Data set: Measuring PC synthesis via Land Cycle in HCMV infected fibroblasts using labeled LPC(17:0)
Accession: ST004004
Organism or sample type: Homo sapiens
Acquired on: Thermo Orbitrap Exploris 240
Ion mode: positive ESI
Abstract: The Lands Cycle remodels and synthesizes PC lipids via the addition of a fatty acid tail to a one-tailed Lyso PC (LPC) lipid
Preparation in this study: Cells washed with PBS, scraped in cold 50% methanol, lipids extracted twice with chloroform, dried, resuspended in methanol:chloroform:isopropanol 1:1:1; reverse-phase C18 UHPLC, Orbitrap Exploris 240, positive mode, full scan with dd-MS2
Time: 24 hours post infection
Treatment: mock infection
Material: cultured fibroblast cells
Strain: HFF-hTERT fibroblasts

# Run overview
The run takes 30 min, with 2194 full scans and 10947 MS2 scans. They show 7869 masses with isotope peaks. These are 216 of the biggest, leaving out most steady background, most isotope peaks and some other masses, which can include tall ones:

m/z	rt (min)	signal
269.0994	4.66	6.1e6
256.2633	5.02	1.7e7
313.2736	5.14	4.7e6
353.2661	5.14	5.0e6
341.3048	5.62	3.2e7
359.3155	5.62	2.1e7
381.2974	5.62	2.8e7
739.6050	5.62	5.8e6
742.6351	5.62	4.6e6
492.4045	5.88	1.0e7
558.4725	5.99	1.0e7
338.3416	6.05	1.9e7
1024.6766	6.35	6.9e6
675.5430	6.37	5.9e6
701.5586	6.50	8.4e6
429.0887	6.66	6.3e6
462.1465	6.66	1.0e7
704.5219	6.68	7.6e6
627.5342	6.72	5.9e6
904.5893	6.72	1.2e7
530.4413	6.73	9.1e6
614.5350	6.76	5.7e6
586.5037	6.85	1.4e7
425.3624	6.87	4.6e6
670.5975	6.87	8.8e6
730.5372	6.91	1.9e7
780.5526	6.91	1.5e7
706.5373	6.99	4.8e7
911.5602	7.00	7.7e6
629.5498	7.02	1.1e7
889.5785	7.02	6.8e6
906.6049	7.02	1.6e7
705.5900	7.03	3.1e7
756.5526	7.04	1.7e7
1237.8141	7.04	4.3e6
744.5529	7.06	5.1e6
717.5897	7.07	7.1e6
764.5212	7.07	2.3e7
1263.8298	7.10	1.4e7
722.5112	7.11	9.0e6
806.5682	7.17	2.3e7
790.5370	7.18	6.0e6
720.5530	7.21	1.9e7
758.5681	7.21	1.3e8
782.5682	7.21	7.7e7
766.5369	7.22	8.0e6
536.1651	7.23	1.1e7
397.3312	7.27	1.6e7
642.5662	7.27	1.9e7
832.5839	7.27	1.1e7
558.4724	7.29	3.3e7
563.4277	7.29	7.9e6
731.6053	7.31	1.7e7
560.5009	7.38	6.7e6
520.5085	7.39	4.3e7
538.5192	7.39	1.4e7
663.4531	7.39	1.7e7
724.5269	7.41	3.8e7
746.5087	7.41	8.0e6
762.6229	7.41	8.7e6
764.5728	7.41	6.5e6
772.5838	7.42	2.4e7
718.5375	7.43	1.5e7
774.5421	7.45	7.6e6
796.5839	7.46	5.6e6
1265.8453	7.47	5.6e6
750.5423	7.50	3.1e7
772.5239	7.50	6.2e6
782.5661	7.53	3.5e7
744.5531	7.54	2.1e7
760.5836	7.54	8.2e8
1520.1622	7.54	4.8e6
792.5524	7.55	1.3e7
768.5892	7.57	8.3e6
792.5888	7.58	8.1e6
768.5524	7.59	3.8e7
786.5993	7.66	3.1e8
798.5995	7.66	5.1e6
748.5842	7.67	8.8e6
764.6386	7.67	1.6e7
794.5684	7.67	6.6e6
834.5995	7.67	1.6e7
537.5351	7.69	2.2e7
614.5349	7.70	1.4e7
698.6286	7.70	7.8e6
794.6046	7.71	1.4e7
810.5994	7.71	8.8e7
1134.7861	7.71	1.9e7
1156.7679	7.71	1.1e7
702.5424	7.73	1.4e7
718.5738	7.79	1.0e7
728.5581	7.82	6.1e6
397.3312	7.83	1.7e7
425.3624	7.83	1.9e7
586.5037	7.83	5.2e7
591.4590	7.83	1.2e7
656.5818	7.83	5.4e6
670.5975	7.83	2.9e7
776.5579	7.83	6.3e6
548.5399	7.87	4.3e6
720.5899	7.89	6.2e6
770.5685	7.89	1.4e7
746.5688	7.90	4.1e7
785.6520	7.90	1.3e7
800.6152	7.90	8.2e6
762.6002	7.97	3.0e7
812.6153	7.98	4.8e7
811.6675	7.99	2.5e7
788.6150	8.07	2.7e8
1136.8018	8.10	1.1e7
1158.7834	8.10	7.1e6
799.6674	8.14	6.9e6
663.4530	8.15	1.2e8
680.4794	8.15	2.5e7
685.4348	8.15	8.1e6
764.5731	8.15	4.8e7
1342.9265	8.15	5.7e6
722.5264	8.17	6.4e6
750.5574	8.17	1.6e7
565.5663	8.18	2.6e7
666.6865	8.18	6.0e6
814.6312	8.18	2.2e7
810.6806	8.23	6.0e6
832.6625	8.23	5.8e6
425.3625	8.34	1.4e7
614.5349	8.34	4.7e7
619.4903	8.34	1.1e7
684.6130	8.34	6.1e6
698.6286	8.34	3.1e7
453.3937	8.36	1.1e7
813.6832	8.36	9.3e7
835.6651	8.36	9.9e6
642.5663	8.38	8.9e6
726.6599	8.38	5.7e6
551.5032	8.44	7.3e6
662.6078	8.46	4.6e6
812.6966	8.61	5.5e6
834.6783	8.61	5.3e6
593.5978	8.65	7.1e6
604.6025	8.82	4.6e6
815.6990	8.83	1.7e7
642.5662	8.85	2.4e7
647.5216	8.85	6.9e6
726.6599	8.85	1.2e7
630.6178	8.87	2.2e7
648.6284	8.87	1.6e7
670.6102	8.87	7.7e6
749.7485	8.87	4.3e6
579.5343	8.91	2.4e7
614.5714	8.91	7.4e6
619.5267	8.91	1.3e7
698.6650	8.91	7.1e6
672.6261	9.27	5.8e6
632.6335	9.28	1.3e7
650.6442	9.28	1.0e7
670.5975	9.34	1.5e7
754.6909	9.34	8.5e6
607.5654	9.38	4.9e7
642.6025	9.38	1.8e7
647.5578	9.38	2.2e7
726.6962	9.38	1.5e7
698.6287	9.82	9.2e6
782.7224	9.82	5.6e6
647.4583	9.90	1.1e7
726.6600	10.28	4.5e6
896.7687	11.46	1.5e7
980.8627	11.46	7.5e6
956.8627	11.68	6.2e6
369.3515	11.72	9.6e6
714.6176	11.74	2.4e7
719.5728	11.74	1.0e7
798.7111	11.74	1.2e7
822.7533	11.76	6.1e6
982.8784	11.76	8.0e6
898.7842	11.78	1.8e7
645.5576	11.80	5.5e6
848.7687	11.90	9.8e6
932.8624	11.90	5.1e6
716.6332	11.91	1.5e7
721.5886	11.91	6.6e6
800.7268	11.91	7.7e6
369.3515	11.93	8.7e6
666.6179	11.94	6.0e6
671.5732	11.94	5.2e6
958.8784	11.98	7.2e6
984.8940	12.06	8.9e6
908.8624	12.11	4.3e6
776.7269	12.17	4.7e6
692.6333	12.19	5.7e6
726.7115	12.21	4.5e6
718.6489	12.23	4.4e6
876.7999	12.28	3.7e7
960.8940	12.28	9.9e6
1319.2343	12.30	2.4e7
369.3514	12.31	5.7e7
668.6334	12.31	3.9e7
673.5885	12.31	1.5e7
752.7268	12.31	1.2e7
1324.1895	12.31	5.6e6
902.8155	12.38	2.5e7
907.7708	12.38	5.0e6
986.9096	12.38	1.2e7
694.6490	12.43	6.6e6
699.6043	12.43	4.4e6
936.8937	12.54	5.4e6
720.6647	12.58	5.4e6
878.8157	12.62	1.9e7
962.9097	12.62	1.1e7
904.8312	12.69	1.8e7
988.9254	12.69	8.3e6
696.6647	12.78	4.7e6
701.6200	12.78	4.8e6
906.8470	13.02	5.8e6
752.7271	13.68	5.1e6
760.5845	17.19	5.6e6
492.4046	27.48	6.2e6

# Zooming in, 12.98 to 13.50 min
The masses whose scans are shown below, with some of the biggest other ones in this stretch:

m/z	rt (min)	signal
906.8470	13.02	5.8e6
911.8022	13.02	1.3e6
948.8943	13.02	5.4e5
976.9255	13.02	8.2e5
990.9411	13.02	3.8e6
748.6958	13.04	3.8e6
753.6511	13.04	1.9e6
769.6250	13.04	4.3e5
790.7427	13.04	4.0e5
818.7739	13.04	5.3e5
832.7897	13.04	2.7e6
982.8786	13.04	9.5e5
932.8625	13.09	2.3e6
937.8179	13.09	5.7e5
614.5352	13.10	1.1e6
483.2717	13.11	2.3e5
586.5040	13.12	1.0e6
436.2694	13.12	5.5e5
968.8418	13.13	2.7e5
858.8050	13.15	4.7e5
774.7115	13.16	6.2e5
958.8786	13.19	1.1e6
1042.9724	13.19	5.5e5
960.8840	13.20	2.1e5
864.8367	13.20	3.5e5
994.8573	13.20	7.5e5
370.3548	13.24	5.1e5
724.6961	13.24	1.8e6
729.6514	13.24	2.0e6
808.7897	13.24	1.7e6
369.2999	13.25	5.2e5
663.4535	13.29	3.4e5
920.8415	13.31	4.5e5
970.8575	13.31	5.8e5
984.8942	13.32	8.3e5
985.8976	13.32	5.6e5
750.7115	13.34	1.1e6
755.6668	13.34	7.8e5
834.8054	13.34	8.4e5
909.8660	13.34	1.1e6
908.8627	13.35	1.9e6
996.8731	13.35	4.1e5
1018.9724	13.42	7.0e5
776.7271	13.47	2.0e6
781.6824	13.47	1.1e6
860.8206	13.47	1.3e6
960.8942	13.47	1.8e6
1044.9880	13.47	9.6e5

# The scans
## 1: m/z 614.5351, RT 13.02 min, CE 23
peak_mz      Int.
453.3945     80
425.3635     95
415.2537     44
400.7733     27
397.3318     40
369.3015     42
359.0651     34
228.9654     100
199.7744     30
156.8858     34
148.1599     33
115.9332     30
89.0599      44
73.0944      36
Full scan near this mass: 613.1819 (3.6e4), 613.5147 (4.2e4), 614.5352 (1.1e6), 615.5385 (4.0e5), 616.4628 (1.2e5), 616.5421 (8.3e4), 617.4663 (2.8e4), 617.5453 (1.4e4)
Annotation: The ion is C36H72NO6+. Much of the strong signal is not assigned to this ion.

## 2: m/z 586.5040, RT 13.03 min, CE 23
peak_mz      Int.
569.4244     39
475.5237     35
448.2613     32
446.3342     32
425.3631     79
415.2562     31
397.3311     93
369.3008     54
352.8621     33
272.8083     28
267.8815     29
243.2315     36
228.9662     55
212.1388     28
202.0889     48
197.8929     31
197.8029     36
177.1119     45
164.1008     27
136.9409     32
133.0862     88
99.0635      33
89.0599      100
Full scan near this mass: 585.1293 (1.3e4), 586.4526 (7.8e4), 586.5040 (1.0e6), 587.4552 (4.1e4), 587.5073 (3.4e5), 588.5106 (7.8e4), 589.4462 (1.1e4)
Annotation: Likely formula C34H64O6 ([M+NH4]+, ion C34H68NO6+).

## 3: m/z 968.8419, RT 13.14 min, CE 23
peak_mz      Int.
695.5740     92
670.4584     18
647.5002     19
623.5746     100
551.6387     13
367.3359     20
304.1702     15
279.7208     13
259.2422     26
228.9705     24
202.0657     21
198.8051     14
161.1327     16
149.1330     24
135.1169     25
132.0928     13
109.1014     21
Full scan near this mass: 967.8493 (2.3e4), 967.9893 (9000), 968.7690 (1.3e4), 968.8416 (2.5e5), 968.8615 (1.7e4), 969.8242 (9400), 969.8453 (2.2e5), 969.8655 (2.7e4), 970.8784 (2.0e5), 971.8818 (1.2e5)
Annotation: No confident match or formula.

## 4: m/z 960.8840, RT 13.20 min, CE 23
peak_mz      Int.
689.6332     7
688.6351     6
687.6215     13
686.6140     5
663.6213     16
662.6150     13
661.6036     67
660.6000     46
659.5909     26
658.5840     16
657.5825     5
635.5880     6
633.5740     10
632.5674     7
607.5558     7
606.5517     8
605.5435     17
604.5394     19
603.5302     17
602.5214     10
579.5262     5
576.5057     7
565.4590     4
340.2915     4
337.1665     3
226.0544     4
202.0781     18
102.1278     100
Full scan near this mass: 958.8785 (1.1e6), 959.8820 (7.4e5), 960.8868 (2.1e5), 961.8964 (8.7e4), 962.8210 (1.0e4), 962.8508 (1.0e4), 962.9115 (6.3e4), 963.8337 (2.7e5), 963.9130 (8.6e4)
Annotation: Best ion formula, uncertain: C61H116NO6+. The selected precursor is its M+2 isotope peak.

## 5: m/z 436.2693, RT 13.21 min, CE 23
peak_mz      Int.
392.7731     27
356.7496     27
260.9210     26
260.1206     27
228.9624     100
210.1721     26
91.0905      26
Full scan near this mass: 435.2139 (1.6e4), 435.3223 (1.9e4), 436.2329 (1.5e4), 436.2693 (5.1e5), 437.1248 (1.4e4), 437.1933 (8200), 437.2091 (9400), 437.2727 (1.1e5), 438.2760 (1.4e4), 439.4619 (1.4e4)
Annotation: Best ion formula, uncertain: C24H38NO6+. This scan alone may not settle the call. Much of the strong signal is not assigned to this ion.

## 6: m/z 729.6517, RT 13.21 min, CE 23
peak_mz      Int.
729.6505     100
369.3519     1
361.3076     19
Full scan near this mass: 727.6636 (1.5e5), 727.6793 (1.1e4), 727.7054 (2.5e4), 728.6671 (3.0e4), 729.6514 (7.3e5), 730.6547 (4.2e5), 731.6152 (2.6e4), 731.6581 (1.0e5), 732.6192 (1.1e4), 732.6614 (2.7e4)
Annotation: Probably CE 22:1, C49H86O2, as [M+Na]+. (p = 0.71).
Fragment ions: 361.3076 C22H42NaO2+ | 369.3519 C27H45+ | 729.6505 precursor

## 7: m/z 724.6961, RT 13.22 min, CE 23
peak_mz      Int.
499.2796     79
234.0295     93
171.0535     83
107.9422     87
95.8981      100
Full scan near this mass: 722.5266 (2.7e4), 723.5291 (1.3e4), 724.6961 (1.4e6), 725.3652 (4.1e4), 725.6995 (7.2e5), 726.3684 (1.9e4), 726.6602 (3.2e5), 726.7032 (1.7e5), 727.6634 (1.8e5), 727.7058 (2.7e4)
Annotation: Comes out with scan 6, and together they fit one molecule, C49H86O2, as [M+Na]+ there and [M+NH4]+ here. That would make the ion C49H90NO2+.

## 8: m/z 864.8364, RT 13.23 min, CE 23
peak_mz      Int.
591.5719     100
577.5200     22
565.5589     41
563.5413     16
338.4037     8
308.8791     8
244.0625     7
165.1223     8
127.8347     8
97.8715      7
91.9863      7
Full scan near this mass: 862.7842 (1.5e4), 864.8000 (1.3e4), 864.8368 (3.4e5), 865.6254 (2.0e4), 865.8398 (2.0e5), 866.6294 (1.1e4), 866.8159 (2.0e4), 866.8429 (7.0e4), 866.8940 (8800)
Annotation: Best ion formula, uncertain: C55H110NO5+.
Fragment ions: 563.5413 C37H71O3+ | 591.5719 C39H75O3+

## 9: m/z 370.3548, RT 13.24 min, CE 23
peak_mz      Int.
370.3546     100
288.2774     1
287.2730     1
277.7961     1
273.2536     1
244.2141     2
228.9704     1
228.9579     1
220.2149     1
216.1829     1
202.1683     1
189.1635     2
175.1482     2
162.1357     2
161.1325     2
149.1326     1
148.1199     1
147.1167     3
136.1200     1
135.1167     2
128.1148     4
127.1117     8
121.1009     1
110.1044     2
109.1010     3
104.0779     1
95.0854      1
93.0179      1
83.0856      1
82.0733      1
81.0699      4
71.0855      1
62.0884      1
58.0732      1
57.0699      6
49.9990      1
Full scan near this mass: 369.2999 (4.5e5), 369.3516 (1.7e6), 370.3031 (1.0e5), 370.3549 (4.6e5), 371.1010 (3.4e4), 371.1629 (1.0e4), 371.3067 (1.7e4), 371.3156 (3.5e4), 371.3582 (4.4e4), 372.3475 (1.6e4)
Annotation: The ion is C27H45+. The selected precursor is its M+1 isotope peak.

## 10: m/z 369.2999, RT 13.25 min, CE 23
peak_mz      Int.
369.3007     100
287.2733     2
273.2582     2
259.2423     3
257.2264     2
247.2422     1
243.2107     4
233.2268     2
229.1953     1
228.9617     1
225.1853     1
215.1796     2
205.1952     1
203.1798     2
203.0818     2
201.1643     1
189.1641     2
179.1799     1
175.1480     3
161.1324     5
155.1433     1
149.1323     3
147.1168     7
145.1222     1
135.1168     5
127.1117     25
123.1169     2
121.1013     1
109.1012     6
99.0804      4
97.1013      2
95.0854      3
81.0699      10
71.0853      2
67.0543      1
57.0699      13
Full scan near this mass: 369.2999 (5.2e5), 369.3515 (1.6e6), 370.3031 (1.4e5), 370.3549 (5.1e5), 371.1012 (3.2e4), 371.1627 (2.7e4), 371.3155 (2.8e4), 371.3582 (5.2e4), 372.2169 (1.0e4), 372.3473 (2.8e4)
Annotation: Best ion formula, uncertain: C22H41O4+. Possibly formed in the source. (p = 0.57) The spectrum may be mixed.
Fragment ions: 57.0699 C4H9+ | 67.0543 C5H7+ | 71.0853 C5H11+ | 81.0699 C6H9+ | 95.0854 C7H11+ | 97.1013 C7H13+ | 99.0804 C6H11O+ | 109.1012 C8H13+ | 121.1013 C9H13+ | 123.1169 C9H15+ | 127.1117 C8H15O+ | 135.1168 C10H15+ | 145.1222 C8H17O2+ | 147.1168 C11H15+ | 149.1323 C11H17+ | 155.1433 C10H19O+ | 161.1324 C12H17+ | 175.1480 C13H19+ | 179.1799 C13H23+ (loss of C9H18O4) | 189.1641 C14H21+ | 201.1643 C15H21+ | 205.1952 C15H25+ (loss of C7H16O4) | 225.1853 C14H25O2+ (loss of C8H16O2) | 233.2268 C17H29+ (loss of C5H12O4) | 247.2422 C18H31+ (loss of C4H10O4) | 257.2264 C19H29+ | 259.2423 C19H31+ | 273.2582 C20H33+ | 287.2733 C21H35+ | 369.3007 precursor

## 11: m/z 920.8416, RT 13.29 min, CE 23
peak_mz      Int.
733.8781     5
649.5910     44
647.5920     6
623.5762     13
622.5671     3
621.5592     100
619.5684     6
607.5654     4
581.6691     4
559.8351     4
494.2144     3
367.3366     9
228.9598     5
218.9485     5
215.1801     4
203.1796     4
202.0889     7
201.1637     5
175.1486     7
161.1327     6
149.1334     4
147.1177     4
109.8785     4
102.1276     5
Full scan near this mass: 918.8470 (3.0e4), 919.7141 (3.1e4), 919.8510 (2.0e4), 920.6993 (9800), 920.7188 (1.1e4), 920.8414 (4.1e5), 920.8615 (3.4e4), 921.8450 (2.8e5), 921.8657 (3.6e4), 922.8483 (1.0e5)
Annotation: Unknown.

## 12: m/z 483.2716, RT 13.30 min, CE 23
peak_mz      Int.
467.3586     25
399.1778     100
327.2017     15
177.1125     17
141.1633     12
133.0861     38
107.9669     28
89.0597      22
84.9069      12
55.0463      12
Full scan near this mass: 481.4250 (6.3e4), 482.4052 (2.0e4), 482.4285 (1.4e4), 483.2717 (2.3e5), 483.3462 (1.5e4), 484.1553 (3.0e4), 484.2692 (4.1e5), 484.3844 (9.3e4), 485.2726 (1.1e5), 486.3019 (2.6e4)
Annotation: Ranked ion formulas (unconfirmed): C22H44O9P+, score 0.64. If right, neutral C22H43O9P, [M+H]+. If C22H44O9P+: peaks explained: 399.1778 C16H32O9P+, 177.1125 C8H17O4+, 141.1633 C10H21+, 133.0861 C6H13O3+, 89.0597 C4H9O2+.

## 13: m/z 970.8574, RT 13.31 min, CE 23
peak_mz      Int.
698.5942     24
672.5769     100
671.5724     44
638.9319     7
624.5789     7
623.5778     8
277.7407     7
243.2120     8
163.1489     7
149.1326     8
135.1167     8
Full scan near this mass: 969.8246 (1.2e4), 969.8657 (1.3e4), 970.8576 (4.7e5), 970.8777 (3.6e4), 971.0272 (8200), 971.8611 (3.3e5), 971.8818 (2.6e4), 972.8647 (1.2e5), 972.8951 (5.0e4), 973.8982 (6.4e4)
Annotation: Not annotated.

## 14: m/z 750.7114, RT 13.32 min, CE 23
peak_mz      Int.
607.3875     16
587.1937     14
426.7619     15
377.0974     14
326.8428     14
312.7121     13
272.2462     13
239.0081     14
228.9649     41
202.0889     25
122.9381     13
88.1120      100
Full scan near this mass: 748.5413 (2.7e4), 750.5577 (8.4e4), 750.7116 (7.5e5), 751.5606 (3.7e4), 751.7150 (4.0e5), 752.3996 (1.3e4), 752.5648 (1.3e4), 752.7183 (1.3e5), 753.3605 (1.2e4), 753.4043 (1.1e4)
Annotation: Best ion formula, uncertain: C51H92NO2+. Much of the strong signal is not assigned to this ion.

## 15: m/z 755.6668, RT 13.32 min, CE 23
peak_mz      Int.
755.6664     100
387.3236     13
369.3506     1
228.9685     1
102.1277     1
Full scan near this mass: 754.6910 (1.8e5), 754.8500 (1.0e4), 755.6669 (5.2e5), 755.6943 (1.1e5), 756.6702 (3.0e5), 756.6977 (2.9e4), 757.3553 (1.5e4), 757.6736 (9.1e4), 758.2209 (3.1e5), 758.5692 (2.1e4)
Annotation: Best ion formula, uncertain: C51H88NaO2+. Another ion of the same compound would help confirm this. (p = 0.78).
Fragment ions: 369.3506 C27H45+ | 387.3236 C24H44NaO2+ | 755.6664 precursor

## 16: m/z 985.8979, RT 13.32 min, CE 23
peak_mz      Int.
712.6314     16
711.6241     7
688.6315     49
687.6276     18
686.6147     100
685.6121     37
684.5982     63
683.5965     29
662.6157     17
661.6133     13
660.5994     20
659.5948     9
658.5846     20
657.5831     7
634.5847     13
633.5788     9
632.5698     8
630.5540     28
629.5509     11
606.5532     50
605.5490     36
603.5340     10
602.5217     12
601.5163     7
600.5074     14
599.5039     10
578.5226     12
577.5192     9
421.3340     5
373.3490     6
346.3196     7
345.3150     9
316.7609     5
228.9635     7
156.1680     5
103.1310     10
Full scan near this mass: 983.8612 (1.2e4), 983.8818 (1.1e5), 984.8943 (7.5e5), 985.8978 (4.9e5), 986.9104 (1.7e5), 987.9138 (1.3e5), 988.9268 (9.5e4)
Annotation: The ion is C63H118NO6+. The selected precursor is its M+1 isotope peak.

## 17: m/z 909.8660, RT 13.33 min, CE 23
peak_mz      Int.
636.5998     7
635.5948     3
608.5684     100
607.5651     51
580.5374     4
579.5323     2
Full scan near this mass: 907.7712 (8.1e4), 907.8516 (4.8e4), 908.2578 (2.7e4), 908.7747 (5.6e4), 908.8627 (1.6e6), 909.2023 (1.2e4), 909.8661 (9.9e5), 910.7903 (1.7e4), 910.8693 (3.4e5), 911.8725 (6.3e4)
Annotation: The ion is C57H114NO6+. The selected precursor is its M+1 isotope peak.

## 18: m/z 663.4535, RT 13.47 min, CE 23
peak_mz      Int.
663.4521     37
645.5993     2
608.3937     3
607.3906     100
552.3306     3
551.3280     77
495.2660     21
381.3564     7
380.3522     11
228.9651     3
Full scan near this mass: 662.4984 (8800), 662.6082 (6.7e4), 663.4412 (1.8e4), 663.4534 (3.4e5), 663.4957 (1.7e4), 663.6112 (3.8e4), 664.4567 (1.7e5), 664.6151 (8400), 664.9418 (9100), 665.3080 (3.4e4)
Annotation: [M+H]+ of C42H63O4P, probably Tris(2,4-di-tert-butylphenyl)phosphate, CC(C)(C)c1ccc(OP(=O)(Oc2ccc(C(C)(C)C)cc2C(C)(C)C)Oc2ccc(C(C)(C)C)cc2C(C)(C)C)c(C(C)(C)C)c1. (p = 0.78). Class: Organic phosphoric acids and derivatives.
Candidates for C42H63O4P [M+H]+, with the chance of each: Tris(2,4-di-tert-butylphenyl)phosphate, CC(C)(C)c1ccc(OP(=O)(Oc2ccc(C(C)(C)C)cc2C(C)(C)C)Oc2ccc(C(C)(C)C)cc2C(C)(C)C)c(C(C)(C)C)c1 (0.78) | none of these (0.22)
Fragment ions: 495.2660 C30H40O4P+ (loss of C12H24) | 551.3280 C34H48O4P+ (loss of C8H16) | 607.3906 C38H56O4P+ (loss of C4H8) | 663.4521 precursor

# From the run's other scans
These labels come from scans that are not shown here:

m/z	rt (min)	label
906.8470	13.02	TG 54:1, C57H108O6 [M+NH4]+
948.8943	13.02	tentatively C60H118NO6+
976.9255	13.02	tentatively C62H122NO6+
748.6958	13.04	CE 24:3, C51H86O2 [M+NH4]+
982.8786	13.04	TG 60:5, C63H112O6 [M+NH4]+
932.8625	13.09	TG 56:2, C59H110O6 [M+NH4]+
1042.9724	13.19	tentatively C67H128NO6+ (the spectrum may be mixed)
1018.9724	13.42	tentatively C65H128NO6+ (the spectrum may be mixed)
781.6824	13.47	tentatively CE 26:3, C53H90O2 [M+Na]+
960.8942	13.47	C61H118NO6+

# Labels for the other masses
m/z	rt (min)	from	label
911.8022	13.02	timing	probably [M+Na]+ of the molecule that gives 906.8470 (TG 54:1)
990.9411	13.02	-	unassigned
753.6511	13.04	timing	probably [M+Na]+ of the molecule that gives 748.6958 (CE 24:3)
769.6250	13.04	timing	probably [M+K]+ of the molecule that gives 748.6958 (CE 24:3)
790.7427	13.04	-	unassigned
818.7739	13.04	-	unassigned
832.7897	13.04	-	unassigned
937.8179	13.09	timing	probably [M+Na]+ of the molecule that gives 932.8625 (TG 56:2)
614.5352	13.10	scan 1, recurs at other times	probably C36H72NO6+ (the spectrum may be mixed) (perhaps background, or a peak's tail)
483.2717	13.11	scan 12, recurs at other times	unassigned (perhaps background, or a peak's tail)
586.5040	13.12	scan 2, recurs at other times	probably C34H64O6 [M+NH4]+ (perhaps background, or a peak's tail)
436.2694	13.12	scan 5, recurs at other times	tentatively C24H38NO6+ (the spectrum may be mixed) (perhaps background, or a peak's tail)
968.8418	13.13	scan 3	unassigned
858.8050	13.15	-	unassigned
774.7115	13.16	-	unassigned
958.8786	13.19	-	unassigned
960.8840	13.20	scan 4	perhaps an isotope peak of C61H116NO6+
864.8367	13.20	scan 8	tentatively C55H110NO5+
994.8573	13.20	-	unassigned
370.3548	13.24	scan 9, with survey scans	probably an isotope peak of 369.3515
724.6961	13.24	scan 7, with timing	probably [M+NH4]+ of the molecule that gives 729.6514 (likely CE 22:1)
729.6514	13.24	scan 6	likely CE 22:1, C49H86O2 [M+Na]+
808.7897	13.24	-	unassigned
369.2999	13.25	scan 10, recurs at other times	tentatively C22H41O4+ (the spectrum may be mixed) (perhaps background, or a peak's tail)
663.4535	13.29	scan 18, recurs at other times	likely Tris(2,4-di-tert-butylphenyl)phosphate, C42H63O4P [M+H]+, usually a lab contaminant (perhaps background, or a peak's tail)
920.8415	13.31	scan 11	unassigned
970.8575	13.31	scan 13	unassigned
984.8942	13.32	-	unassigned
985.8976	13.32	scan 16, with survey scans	probably an isotope peak of 984.8942
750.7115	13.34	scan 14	tentatively C51H92NO2+ (the spectrum may be mixed)
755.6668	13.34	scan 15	tentatively C51H88NaO2+
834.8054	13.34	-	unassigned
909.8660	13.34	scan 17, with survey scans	probably an isotope peak of 908.8627
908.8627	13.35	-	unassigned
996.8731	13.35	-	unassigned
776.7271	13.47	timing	probably [M+NH4]+ of the molecule that gives 781.6824 (tentatively CE 26:3)
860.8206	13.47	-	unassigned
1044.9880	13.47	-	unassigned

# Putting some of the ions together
- At 13.02 min, 2 masses probably come from one molecule, TG 54:1 (C57H108O6): 906.8470 [M+NH4]+ and 911.8022 [M+Na]+.
- At 13.04 min, 3 masses probably come from one molecule, CE 24:3 (C51H86O2): 748.6958 [M+NH4]+, 753.6511 [M+Na]+ and 769.6250 [M+K]+.
- At 13.09 min, 2 masses probably come from one molecule, TG 56:2 (C59H110O6): 932.8625 [M+NH4]+ and 937.8179 [M+Na]+.
- At 13.24 min, 2 masses probably come from one molecule, likely CE 22:1 (C49H86O2): 729.6514 [M+Na]+ and 724.6961 [M+NH4]+.
- At 13.47 min, 2 masses probably come from one molecule, tentatively CE 26:3 (C53H90O2): 781.6824 [M+Na]+ and 776.7271 [M+NH4]+.